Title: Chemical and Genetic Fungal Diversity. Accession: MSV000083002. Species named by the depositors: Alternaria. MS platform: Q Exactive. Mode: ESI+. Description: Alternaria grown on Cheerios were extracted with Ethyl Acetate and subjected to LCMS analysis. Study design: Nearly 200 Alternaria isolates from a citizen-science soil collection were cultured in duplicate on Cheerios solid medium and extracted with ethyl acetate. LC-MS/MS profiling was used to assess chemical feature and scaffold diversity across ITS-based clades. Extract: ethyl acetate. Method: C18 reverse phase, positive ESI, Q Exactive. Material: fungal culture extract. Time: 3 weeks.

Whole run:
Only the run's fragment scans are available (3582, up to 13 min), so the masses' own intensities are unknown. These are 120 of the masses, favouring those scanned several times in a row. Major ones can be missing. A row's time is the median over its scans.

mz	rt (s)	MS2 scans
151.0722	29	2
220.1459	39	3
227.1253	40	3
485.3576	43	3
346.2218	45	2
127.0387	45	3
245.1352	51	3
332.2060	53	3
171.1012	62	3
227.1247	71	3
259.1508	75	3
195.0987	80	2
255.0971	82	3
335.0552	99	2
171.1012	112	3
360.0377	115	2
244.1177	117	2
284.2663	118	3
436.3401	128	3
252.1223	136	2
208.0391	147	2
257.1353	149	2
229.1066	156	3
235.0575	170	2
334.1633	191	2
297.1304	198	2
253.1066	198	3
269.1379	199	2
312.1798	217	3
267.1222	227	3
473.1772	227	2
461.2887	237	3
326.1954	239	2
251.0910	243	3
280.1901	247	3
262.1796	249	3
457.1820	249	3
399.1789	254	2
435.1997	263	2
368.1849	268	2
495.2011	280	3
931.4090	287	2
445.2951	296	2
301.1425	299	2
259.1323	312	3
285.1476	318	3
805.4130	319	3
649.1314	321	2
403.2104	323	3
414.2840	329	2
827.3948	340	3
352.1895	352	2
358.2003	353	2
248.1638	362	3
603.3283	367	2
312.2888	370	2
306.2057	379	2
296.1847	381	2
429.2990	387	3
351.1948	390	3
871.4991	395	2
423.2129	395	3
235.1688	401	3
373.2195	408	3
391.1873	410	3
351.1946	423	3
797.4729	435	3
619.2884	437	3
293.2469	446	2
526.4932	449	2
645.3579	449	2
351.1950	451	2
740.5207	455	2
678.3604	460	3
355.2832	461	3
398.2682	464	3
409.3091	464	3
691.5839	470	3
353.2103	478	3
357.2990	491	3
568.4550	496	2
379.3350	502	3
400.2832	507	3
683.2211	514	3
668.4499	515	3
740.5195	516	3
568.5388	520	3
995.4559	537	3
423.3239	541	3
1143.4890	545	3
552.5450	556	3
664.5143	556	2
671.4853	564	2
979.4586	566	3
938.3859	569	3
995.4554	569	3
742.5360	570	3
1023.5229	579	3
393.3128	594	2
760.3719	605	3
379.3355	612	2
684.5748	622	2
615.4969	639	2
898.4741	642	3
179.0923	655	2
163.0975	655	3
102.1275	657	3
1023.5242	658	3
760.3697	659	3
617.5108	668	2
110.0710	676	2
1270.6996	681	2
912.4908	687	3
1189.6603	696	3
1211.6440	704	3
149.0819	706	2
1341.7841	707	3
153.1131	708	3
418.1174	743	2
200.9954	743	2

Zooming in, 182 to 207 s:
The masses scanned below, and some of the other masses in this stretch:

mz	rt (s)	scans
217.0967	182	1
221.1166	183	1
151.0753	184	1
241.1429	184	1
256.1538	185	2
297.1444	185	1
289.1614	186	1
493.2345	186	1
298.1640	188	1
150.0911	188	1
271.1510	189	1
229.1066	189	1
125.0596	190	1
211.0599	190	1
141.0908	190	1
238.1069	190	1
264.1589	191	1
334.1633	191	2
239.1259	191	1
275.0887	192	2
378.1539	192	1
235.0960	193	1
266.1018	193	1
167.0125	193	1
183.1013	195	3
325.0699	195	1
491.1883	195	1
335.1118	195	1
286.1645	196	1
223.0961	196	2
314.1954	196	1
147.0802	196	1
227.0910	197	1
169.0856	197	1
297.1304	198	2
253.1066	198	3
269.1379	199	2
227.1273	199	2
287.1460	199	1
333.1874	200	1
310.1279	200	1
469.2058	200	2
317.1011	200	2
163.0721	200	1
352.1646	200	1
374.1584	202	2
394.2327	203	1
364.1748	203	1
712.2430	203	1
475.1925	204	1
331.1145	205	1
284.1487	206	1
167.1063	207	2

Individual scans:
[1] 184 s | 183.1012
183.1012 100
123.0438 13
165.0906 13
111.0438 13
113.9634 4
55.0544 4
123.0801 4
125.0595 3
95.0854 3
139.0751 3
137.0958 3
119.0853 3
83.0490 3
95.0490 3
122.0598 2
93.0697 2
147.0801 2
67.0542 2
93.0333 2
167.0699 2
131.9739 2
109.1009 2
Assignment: The ion is C10H15O3+.
Peak assignments: 183.1012 = C10H15O3+ (precursor); 167.0699 = C9H11O3+ loss of CH4; 165.0906 = C10H13O2+ loss of H2O; 147.0801 = C10H11O+ loss of 2 H2O; 139.0751 = C8H11O2+ loss of C2H4O; 137.0958 = C9H13O+ loss of CH2O2; 125.0595 = C7H9O2+ loss of C3H6O; 123.0801 = C8H11O+ loss of C2H4O2; 123.0438 = C7H7O2+ loss of C3H8O; 119.0853 = C9H11+ loss of CH2O2 + H2O; 111.0438 = C6H7O2+ loss of C4H8O; 109.1009 = C8H13+ loss of C2H2O3; 95.0854 = C7H11+ loss of C3H4O3; 95.0490 = C6H7O+ loss of C4H8O2; 93.0697 = C7H9+ loss of C3H6O3; 93.0333 = C6H5O+ loss of C4H10O2; 83.0490 = C5H7O+; 67.0542 = C5H7+; 55.0544 = C4H7+

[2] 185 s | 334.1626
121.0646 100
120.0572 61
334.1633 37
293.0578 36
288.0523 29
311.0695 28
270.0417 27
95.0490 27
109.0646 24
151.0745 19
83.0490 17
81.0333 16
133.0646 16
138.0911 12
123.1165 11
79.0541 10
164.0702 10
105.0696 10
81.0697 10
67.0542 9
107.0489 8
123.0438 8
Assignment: Ion C18H24NO5+, likely [M+H]+ of C18H23NO5; structure open.
Peak assignments: 334.1633 = C18H24NO5+ (precursor); 164.0702 = C9H10NO2+; 151.0745 = C9H11O2+; 138.0911 = C8H12NO+; 133.0646 = C9H9O+; 123.1165 = C9H15+; 123.0438 = C7H7O2+; 121.0646 = C8H9O+; 120.0572 = C8H8O+•; 109.0646 = C7H9O+; 107.0489 = C7H7O+; 105.0696 = C8H9+; 95.0490 = C6H7O+; 83.0490 = C5H7O+; 81.0697 = C6H9+; 81.0333 = C5H5O+; 79.0541 = C6H7+; 67.0542 = C5H7+

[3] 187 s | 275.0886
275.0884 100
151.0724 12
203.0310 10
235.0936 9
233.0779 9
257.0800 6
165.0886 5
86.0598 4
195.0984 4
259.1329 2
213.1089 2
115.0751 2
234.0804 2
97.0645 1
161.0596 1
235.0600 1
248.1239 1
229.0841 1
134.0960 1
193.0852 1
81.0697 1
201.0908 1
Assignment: Ion C13H16NaO5+, likely [M+Na]+ of C13H16O5; structure open.
Peak assignments: 275.0884 = C13H16NaO5+ (precursor); 233.0779 = C11H14NaO4+ loss of C2H2O; 203.0310 = C9H8NaO4+ loss of C4H8O; 201.0908 = C13H13O2+; 193.0852 = C11H13O3+ loss of C2H3NaO2; 161.0596 = C10H9O2+; 151.0724 = C7H12NaO2+; 115.0751 = C6H11O2+; 97.0645 = C6H9O+; 81.0697 = C6H9+

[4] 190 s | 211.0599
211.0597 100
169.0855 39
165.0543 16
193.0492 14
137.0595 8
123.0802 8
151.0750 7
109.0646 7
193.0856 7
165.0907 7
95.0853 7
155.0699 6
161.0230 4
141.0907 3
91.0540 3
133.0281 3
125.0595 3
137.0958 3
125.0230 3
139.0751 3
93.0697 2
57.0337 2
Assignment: Ion C10H11O5+, likely [M+H]+ of C10H10O5; structure open.
Candidates for C10H10O5 [M+H]+, with the chance of each: Annularin, CCC1OC(=O)c2c(OC)cc(=O)oc21 (0.14); COc1cc(C=CC(=O)O)oc(=O)c1C (in silico) (0.13); Herbarin B, COc1cc(=O)oc(C=CC(=O)O)c1C (0.03); not listed (0.70)
Peak assignments: 211.0597 = C10H11O5+ (precursor); 193.0492 = C10H9O4+ loss of H2O; 165.0543 = C9H9O3+ loss of CH2O2; 161.0230 = C9H5O3+; 155.0699 = C8H11O3+ loss of C2O2; 139.0751 = C8H11O2+ loss of C2O3; 137.0595 = C8H9O2+ loss of C2H2O3; 133.0281 = C8H5O2+ loss of C2H6O3; 125.0595 = C7H9O2+ loss of C3H2O3; 125.0230 = C6H5O3+ loss of C4H6O2; 123.0802 = C8H11O+ loss of C2O4; 109.0646 = C7H9O+; 95.0853 = C7H11+; 93.0697 = C7H9+; 91.0540 = C7H7+; 57.0337 = C3H5O+

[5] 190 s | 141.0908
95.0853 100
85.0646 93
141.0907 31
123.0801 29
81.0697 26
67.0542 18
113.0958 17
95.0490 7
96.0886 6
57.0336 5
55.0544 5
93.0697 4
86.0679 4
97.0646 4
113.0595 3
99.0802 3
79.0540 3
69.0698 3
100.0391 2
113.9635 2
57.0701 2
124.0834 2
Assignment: Ion C8H13O2+, likely [M+H]+ of C8H12O2; structure open.
Peak assignments: 141.0907 = C8H13O2+ (precursor); 123.0801 = C8H11O+ loss of H2O; 113.0958 = C7H13O+ loss of CO; 95.0853 = C7H11+ loss of CH2O2; 95.0490 = C6H7O+ loss of C2H6O; 93.0697 = C7H9+ loss of CH4O2; 85.0646 = C5H9O+ loss of C3H4O; 81.0697 = C6H9+ loss of C2H4O2; 67.0542 = C5H7+ loss of C3H6O2; 57.0336 = C3H5O+ loss of C5H8O; 55.0544 = C4H7+ loss of C4H6O2

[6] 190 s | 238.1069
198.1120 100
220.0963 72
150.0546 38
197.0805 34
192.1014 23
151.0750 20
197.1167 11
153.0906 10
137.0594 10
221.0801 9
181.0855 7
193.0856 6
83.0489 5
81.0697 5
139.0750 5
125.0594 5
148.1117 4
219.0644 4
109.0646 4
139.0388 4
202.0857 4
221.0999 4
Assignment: The ion is C12H16NO4+.
Peak assignments: 221.0801 = C12H13O4+ loss of NH3; 220.0963 = C12H14NO3+ loss of H2O; 202.0857 = C12H12NO2+ loss of 2 H2O; 197.0805 = C10H13O4+ loss of C2H3N; 193.0856 = C11H13O3+ loss of CH3NO; 192.1014 = C11H14NO2+ loss of CH2O2; 181.0855 = C10H13O3+ loss of C2H3NO; 153.0906 = C9H13O2+ loss of C3H3NO2; 151.0750 = C9H11O2+ loss of C3H5NO2; 150.0546 = C8H8NO2+ loss of C4H8O2; 148.1117 = C10H14N+ loss of C2H2O4; 139.0750 = C8H11O2+ loss of C4H5NO2; 139.0388 = C7H7O3+ loss of C5H9NO; 137.0594 = C8H9O2+; 125.0594 = C7H9O2+; 109.0646 = C7H9O+; 83.0489 = C5H7O+; 81.0697 = C6H9+

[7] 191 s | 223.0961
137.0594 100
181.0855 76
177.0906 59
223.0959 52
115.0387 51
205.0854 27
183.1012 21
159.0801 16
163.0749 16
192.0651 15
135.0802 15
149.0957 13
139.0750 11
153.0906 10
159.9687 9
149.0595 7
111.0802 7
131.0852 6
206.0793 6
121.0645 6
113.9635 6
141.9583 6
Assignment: Ion C12H15O4+, likely [M+H]+ of C12H14O4; structure open.
Peak assignments: 223.0959 = C12H15O4+ (precursor); 205.0854 = C12H13O3+ loss of H2O; 181.0855 = C10H13O3+ loss of C2H2O; 177.0906 = C11H13O2+ loss of CH2O2; 163.0749 = C10H11O2+ loss of C2H4O2; 159.0801 = C11H11O+ loss of CH2O2 + H2O; 153.0906 = C9H13O2+ loss of C3H2O2; 149.0957 = C10H13O+ loss of C2H2O3; 149.0595 = C9H9O2+ loss of C3H6O2; 139.0750 = C8H11O2+ loss of C4H4O2; 137.0594 = C8H9O2+ loss of C4H6O2; 135.0802 = C9H11O+ loss of C3H4O3; 131.0852 = C10H11+ loss of C2H4O4; 121.0645 = C8H9O+; 115.0387 = C5H7O3+; 111.0802 = C7H11O+

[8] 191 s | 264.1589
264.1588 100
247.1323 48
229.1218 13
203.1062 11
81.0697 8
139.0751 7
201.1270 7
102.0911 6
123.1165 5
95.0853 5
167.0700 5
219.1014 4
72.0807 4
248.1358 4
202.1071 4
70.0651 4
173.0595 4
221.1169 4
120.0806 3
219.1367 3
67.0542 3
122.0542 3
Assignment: The ion is C15H22NO3+.
Peak assignments: 264.1588 = C15H22NO3+ (precursor); 247.1323 = C15H19O3+ loss of NH3; 229.1218 = C15H17O2+ loss of H2O + NH3; 221.1169 = C13H17O3+ loss of C2H5N; 219.1367 = C14H19O2+ loss of CH3NO; 219.1014 = C13H15O3+ loss of C2H7N; 203.1062 = C13H15O2+ loss of C2H7NO; 201.1270 = C14H17O+ loss of CH5NO2; 167.0700 = C9H11O3+ loss of C6H11N; 139.0751 = C8H11O2+; 123.1165 = C9H15+; 95.0853 = C7H11+; 81.0697 = C6H9+; 67.0542 = C5H7+

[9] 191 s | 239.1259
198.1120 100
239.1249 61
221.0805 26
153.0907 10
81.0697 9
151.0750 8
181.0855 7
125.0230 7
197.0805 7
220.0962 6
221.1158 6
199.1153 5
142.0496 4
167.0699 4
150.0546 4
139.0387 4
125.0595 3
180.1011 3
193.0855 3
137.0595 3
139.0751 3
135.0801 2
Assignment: Fragments with one fitting formula: 125.0230 C6H5O3+, 81.0697 C6H9+.

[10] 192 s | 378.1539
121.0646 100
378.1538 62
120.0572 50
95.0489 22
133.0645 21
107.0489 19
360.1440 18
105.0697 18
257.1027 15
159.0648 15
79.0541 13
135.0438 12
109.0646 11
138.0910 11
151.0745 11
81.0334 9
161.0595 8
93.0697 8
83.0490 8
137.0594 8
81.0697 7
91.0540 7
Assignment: Best ion formula, uncertain: C19H24NO7+.
Peak assignments: 378.1538 = C19H24NO7+ (precursor); 360.1440 = C19H22NO6+ loss of H2O; 161.0595 = C10H9O2+; 159.0648 = C7H11O4+; 151.0745 = C9H11O2+; 138.0910 = C8H12NO+; 137.0594 = C8H9O2+; 135.0438 = C8H7O2+; 133.0645 = C9H9O+; 121.0646 = C8H9O+; 120.0572 = C8H8O+•; 109.0646 = C7H9O+; 107.0489 = C7H7O+; 105.0697 = C8H9+; 95.0489 = C6H7O+; 93.0697 = C7H9+; 91.0540 = C7H7+; 83.0490 = C5H7O+; 81.0697 = C6H9+; 81.0334 = C5H5O+; 79.0541 = C6H7+

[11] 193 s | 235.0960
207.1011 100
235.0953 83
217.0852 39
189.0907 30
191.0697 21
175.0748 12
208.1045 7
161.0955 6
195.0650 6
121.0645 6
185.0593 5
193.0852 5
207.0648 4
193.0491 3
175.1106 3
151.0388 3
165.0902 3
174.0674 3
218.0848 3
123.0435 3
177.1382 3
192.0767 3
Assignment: The ion is C13H15O4+.
Peak assignments: 235.0953 = C13H15O4+ (precursor); 217.0852 = C13H13O3+ loss of H2O; 207.1011 = C12H15O3+ loss of CO; 195.0650 = C10H11O4+ loss of C3H4; 193.0852 = C11H13O3+ loss of C2H2O; 191.0697 = C11H11O3+ loss of C2H4O; 189.0907 = C12H13O2+ loss of CH2O2; 185.0593 = C12H9O2+; 175.0748 = C11H11O2+ loss of C2H4O2; 161.0955 = C11H13O+ loss of C2H2O3; 121.0645 = C8H9O+

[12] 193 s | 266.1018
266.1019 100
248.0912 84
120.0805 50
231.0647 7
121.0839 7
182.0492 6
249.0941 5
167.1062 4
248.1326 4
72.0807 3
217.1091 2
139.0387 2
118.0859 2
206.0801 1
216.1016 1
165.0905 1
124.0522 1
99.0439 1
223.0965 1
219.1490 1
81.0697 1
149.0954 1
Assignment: The ion is C13H16NO5+.
Peak assignments: 266.1019 = C13H16NO5+ (precursor); 248.0912 = C13H14NO4+ loss of H2O; 231.0647 = C13H11O4+ loss of H2O + NH3; 167.1062 = C10H15O2+ loss of C3HNO3; 120.0805 = C8H10N+; 72.0807 = C4H10N+

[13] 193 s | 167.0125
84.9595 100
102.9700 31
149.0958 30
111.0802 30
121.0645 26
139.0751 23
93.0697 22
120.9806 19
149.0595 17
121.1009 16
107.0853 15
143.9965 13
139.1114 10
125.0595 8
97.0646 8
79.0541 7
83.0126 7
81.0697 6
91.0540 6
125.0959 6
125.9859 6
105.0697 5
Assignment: Likely inorganic or metal-containing ion. A better scan would help confirm this.

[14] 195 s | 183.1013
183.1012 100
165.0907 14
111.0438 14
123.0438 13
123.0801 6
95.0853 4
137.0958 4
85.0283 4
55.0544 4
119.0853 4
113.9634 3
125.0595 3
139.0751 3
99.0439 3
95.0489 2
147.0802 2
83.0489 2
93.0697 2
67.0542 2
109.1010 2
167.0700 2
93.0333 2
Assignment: The ion is C10H15O3+.
Peak assignments: 183.1012 = C10H15O3+ (precursor); 167.0700 = C9H11O3+ loss of CH4; 165.0907 = C10H13O2+ loss of H2O; 147.0802 = C10H11O+ loss of 2 H2O; 139.0751 = C8H11O2+ loss of C2H4O; 137.0958 = C9H13O+ loss of CH2O2; 125.0595 = C7H9O2+ loss of C3H6O; 123.0801 = C8H11O+ loss of C2H4O2; 123.0438 = C7H7O2+ loss of C3H8O; 119.0853 = C9H11+ loss of CH2O2 + H2O; 111.0438 = C6H7O2+ loss of C4H8O; 109.1010 = C8H13+ loss of C2H2O3; 99.0439 = C5H7O2+ loss of C5H8O; 95.0853 = C7H11+ loss of C3H4O3; 95.0489 = C6H7O+ loss of C4H8O2; 93.0697 = C7H9+ loss of C3H6O3; 93.0333 = C6H5O+ loss of C4H10O2; 85.0283 = C4H5O2+ loss of C6H10O; 83.0489 = C5H7O+; 67.0542 = C5H7+; 55.0544 = C4H7+

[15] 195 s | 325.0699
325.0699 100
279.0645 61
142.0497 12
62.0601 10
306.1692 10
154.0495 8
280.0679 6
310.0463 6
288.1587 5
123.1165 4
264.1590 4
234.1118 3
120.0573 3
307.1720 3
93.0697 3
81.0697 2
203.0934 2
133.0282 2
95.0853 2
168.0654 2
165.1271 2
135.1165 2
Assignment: Ion C18H13O6+, likely [M+H]+ of C18H12O6; structure open.
Peak assignments: 325.0699 = C18H13O6+ (precursor); 279.0645 = C17H11O4+ loss of CH2O2

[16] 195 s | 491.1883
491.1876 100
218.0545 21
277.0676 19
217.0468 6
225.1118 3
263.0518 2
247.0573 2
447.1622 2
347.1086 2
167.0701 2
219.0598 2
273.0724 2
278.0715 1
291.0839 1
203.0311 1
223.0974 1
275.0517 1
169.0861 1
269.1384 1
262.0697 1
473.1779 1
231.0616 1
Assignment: Ion C23H32NaO10+, likely [M+Na]+ of C23H32O10; structure open.
Candidates for C23H32O10 [M+Na]+, with the chance of each: COc1cc(=O)oc(C=CC(O)C(O)C2OC2C2(C)OC3(C)C(C)OC(C)(C3O)C2O)c1C (in silico) (0.11); not listed (0.89)
Peak assignments: 491.1876 = C23H32NaO10+ (precursor); 347.1086 = C16H20NaO7+; 291.0839 = C13H16NaO6+; 277.0676 = C12H14NaO6+; 275.0517 = C12H12NaO6+; 273.0724 = C13H14NaO5+; 263.0518 = C11H12NaO6+; 247.0573 = C11H12NaO5+; 225.1118 = C12H17O4+; 218.0545 = C10H11NaO4+•; 217.0468 = C10H10NaO4+; 203.0311 = C9H8NaO4+; 167.0701 = C9H11O3+

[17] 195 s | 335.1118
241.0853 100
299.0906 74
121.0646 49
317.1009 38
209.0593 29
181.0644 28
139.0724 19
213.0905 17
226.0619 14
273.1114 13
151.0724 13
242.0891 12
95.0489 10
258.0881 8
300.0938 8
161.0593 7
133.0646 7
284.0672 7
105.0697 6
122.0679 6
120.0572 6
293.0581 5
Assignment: Ion C17H19O7+, likely [M+H]+ of C17H18O7; structure open.
Peak assignments: 317.1009 = C17H17O6+ loss of H2O; 299.0906 = C17H15O5+ loss of 2 H2O; 273.1114 = C16H17O4+ loss of CH2O3; 241.0853 = C15H13O3+ loss of C2H6O4; 226.0619 = C14H10O3+•; 213.0905 = C14H13O2+; 209.0593 = C14H9O2+; 181.0644 = C13H9O+; 161.0593 = C10H9O2+; 133.0646 = C9H9O+; 121.0646 = C8H9O+; 105.0697 = C8H9+; 95.0489 = C6H7O+

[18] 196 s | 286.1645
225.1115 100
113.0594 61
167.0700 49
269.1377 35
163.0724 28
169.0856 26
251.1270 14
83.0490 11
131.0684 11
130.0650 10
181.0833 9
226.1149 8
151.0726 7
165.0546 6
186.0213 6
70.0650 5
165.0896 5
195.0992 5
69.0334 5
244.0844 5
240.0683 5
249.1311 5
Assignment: Best ion formula, uncertain: C14H24NO5+.
Peak assignments: 269.1377 = C14H21O5+ loss of NH3; 251.1270 = C14H19O4+ loss of H2O + NH3; 225.1115 = C12H17O4+ loss of C2H7NO; 169.0856 = C9H13O3+; 167.0700 = C9H11O3+; 130.0650 = C9H8N+; 113.0594 = C6H9O2+; 83.0490 = C5H7O+; 70.0650 = C4H8N+; 69.0334 = C4H5O+

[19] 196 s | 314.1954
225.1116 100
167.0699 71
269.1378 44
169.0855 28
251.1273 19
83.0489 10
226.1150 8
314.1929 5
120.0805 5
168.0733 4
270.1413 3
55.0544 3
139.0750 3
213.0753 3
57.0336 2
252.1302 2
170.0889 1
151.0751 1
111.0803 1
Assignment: Ion C16H28NO5+, likely [M+NH4]+ of C16H24O5; structure open.
Candidates for C16H24O5 [M+NH4]+, with the chance of each: Cc1c(C(C)C(=O)C(C)C(O)C(C)C)oc(=O)c(C)c1O (in silico) (0.09); CCOC(=O)C12C(=O)CC(C)(C)OC1CC(=O)CC2(C)C (0.05); not listed (0.86)
Peak assignments: 314.1929 = C16H28NO5+ (precursor); 269.1378 = C14H21O5+ loss of C2H7N; 251.1273 = C14H19O4+; 225.1116 = C12H17O4+ loss of C4H11NO; 169.0855 = C9H13O3+; 167.0699 = C9H11O3+; 83.0489 = C5H7O+

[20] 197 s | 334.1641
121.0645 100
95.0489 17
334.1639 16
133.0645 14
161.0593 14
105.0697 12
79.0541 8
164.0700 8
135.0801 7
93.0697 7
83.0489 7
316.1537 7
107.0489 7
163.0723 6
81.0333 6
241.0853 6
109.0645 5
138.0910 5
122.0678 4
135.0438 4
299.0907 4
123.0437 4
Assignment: The ion is C18H24NO5+.
Peak assignments: 334.1639 = C18H24NO5+ (precursor); 316.1537 = C18H22NO4+ loss of H2O; 241.0853 = C15H13O3+; 164.0700 = C9H10NO2+; 161.0593 = C10H9O2+; 138.0910 = C8H12NO+; 135.0801 = C9H11O+; 135.0438 = C8H7O2+; 133.0645 = C9H9O+; 123.0437 = C7H7O2+; 121.0645 = C8H9O+; 109.0645 = C7H9O+; 107.0489 = C7H7O+; 105.0697 = C8H9+; 95.0489 = C6H7O+; 93.0697 = C7H9+; 83.0489 = C5H7O+; 81.0333 = C5H5O+; 79.0541 = C6H7+

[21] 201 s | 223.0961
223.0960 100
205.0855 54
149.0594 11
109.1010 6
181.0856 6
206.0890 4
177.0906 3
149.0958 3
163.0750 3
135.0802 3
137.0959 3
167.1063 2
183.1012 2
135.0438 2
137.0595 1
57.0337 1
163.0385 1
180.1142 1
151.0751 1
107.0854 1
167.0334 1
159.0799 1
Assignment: The ion is C12H15O4+.
Peak assignments: 223.0960 = C12H15O4+ (precursor); 205.0855 = C12H13O3+ loss of H2O; 181.0856 = C10H13O3+ loss of C2H2O; 177.0906 = C11H13O2+ loss of CH2O2; 163.0750 = C10H11O2+ loss of C2H4O2; 149.0958 = C10H13O+ loss of C2H2O3; 149.0594 = C9H9O2+ loss of C3H6O2; 137.0959 = C9H13O+ loss of C3H2O3; 135.0802 = C9H11O+ loss of C3H4O3; 109.1010 = C8H13+

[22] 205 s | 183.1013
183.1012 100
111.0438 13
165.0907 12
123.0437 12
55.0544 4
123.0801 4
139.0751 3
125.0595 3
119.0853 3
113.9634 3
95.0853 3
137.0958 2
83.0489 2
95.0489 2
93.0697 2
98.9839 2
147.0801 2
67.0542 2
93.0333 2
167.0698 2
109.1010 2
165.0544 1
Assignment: The ion is C10H15O3+.
Peak assignments: 183.1012 = C10H15O3+ (precursor); 167.0698 = C9H11O3+ loss of CH4; 165.0907 = C10H13O2+ loss of H2O; 147.0801 = C10H11O+ loss of 2 H2O; 139.0751 = C8H11O2+ loss of C2H4O; 137.0958 = C9H13O+ loss of CH2O2; 125.0595 = C7H9O2+ loss of C3H6O; 123.0801 = C8H11O+ loss of C2H4O2; 123.0437 = C7H7O2+ loss of C3H8O; 119.0853 = C9H11+ loss of CH2O2 + H2O; 111.0438 = C6H7O2+ loss of C4H8O; 109.1010 = C8H13+ loss of C2H2O3; 95.0853 = C7H11+ loss of C3H4O3; 95.0489 = C6H7O+ loss of C4H8O2; 93.0697 = C7H9+ loss of C3H6O3; 93.0333 = C6H5O+ loss of C4H10O2; 83.0489 = C5H7O+; 67.0542 = C5H7+; 55.0544 = C4H7+

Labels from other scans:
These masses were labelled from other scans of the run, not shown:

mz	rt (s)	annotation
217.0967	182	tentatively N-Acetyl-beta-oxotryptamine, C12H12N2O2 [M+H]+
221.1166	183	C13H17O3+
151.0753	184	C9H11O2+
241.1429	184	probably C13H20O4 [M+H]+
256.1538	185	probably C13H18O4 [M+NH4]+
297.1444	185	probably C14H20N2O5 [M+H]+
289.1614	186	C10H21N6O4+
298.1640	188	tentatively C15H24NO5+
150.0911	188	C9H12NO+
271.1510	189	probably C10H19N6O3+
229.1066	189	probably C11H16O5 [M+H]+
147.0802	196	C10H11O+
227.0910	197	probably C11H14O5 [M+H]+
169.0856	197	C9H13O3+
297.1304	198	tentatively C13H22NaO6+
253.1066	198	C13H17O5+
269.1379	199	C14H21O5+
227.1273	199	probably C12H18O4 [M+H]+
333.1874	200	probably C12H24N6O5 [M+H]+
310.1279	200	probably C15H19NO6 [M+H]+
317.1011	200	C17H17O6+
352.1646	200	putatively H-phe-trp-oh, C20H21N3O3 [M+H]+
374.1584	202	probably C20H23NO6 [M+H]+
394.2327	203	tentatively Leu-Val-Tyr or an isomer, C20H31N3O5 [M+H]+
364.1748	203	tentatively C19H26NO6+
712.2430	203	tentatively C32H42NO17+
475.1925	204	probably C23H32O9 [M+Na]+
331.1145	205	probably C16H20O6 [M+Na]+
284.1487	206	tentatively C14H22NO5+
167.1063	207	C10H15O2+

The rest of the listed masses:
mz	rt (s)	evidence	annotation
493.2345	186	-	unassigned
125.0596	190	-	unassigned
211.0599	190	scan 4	probably C10H10O5 [M+H]+
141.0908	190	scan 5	probably C8H12O2 [M+H]+
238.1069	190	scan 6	C12H16NO4+
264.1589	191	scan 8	C15H22NO3+
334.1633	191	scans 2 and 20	probably C18H23NO5 [M+H]+
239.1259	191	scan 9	unassigned
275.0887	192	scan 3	probably C13H16O5 [M+Na]+
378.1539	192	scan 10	tentatively C19H24NO7+
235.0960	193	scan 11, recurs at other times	C13H15O4+ (perhaps background, or a peak's tail)
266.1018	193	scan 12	C13H16NO5+
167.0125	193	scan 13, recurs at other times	probably an inorganic or metal-containing ion (perhaps background, or a peak's tail)
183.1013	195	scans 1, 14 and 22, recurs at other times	C10H15O3+ (perhaps background, or a peak's tail)
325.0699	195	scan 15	probably C18H12O6 [M+H]+
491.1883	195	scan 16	probably C23H32O10 [M+Na]+
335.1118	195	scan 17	probably C17H18O7 [M+H]+
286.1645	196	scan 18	tentatively C14H24NO5+
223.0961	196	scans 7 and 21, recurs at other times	probably C12H14O4 [M+H]+ (perhaps background, or a peak's tail)
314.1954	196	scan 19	probably C16H24O5 [M+NH4]+
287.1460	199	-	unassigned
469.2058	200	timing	probably [M+H]+ of the molecule that gives 491.1883 (C23H32O10)
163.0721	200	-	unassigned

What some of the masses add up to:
- At 195 s, 2 masses probably come from one molecule, C23H32O10: 491.1883 [M+Na]+ and 469.2058 [M+H]+.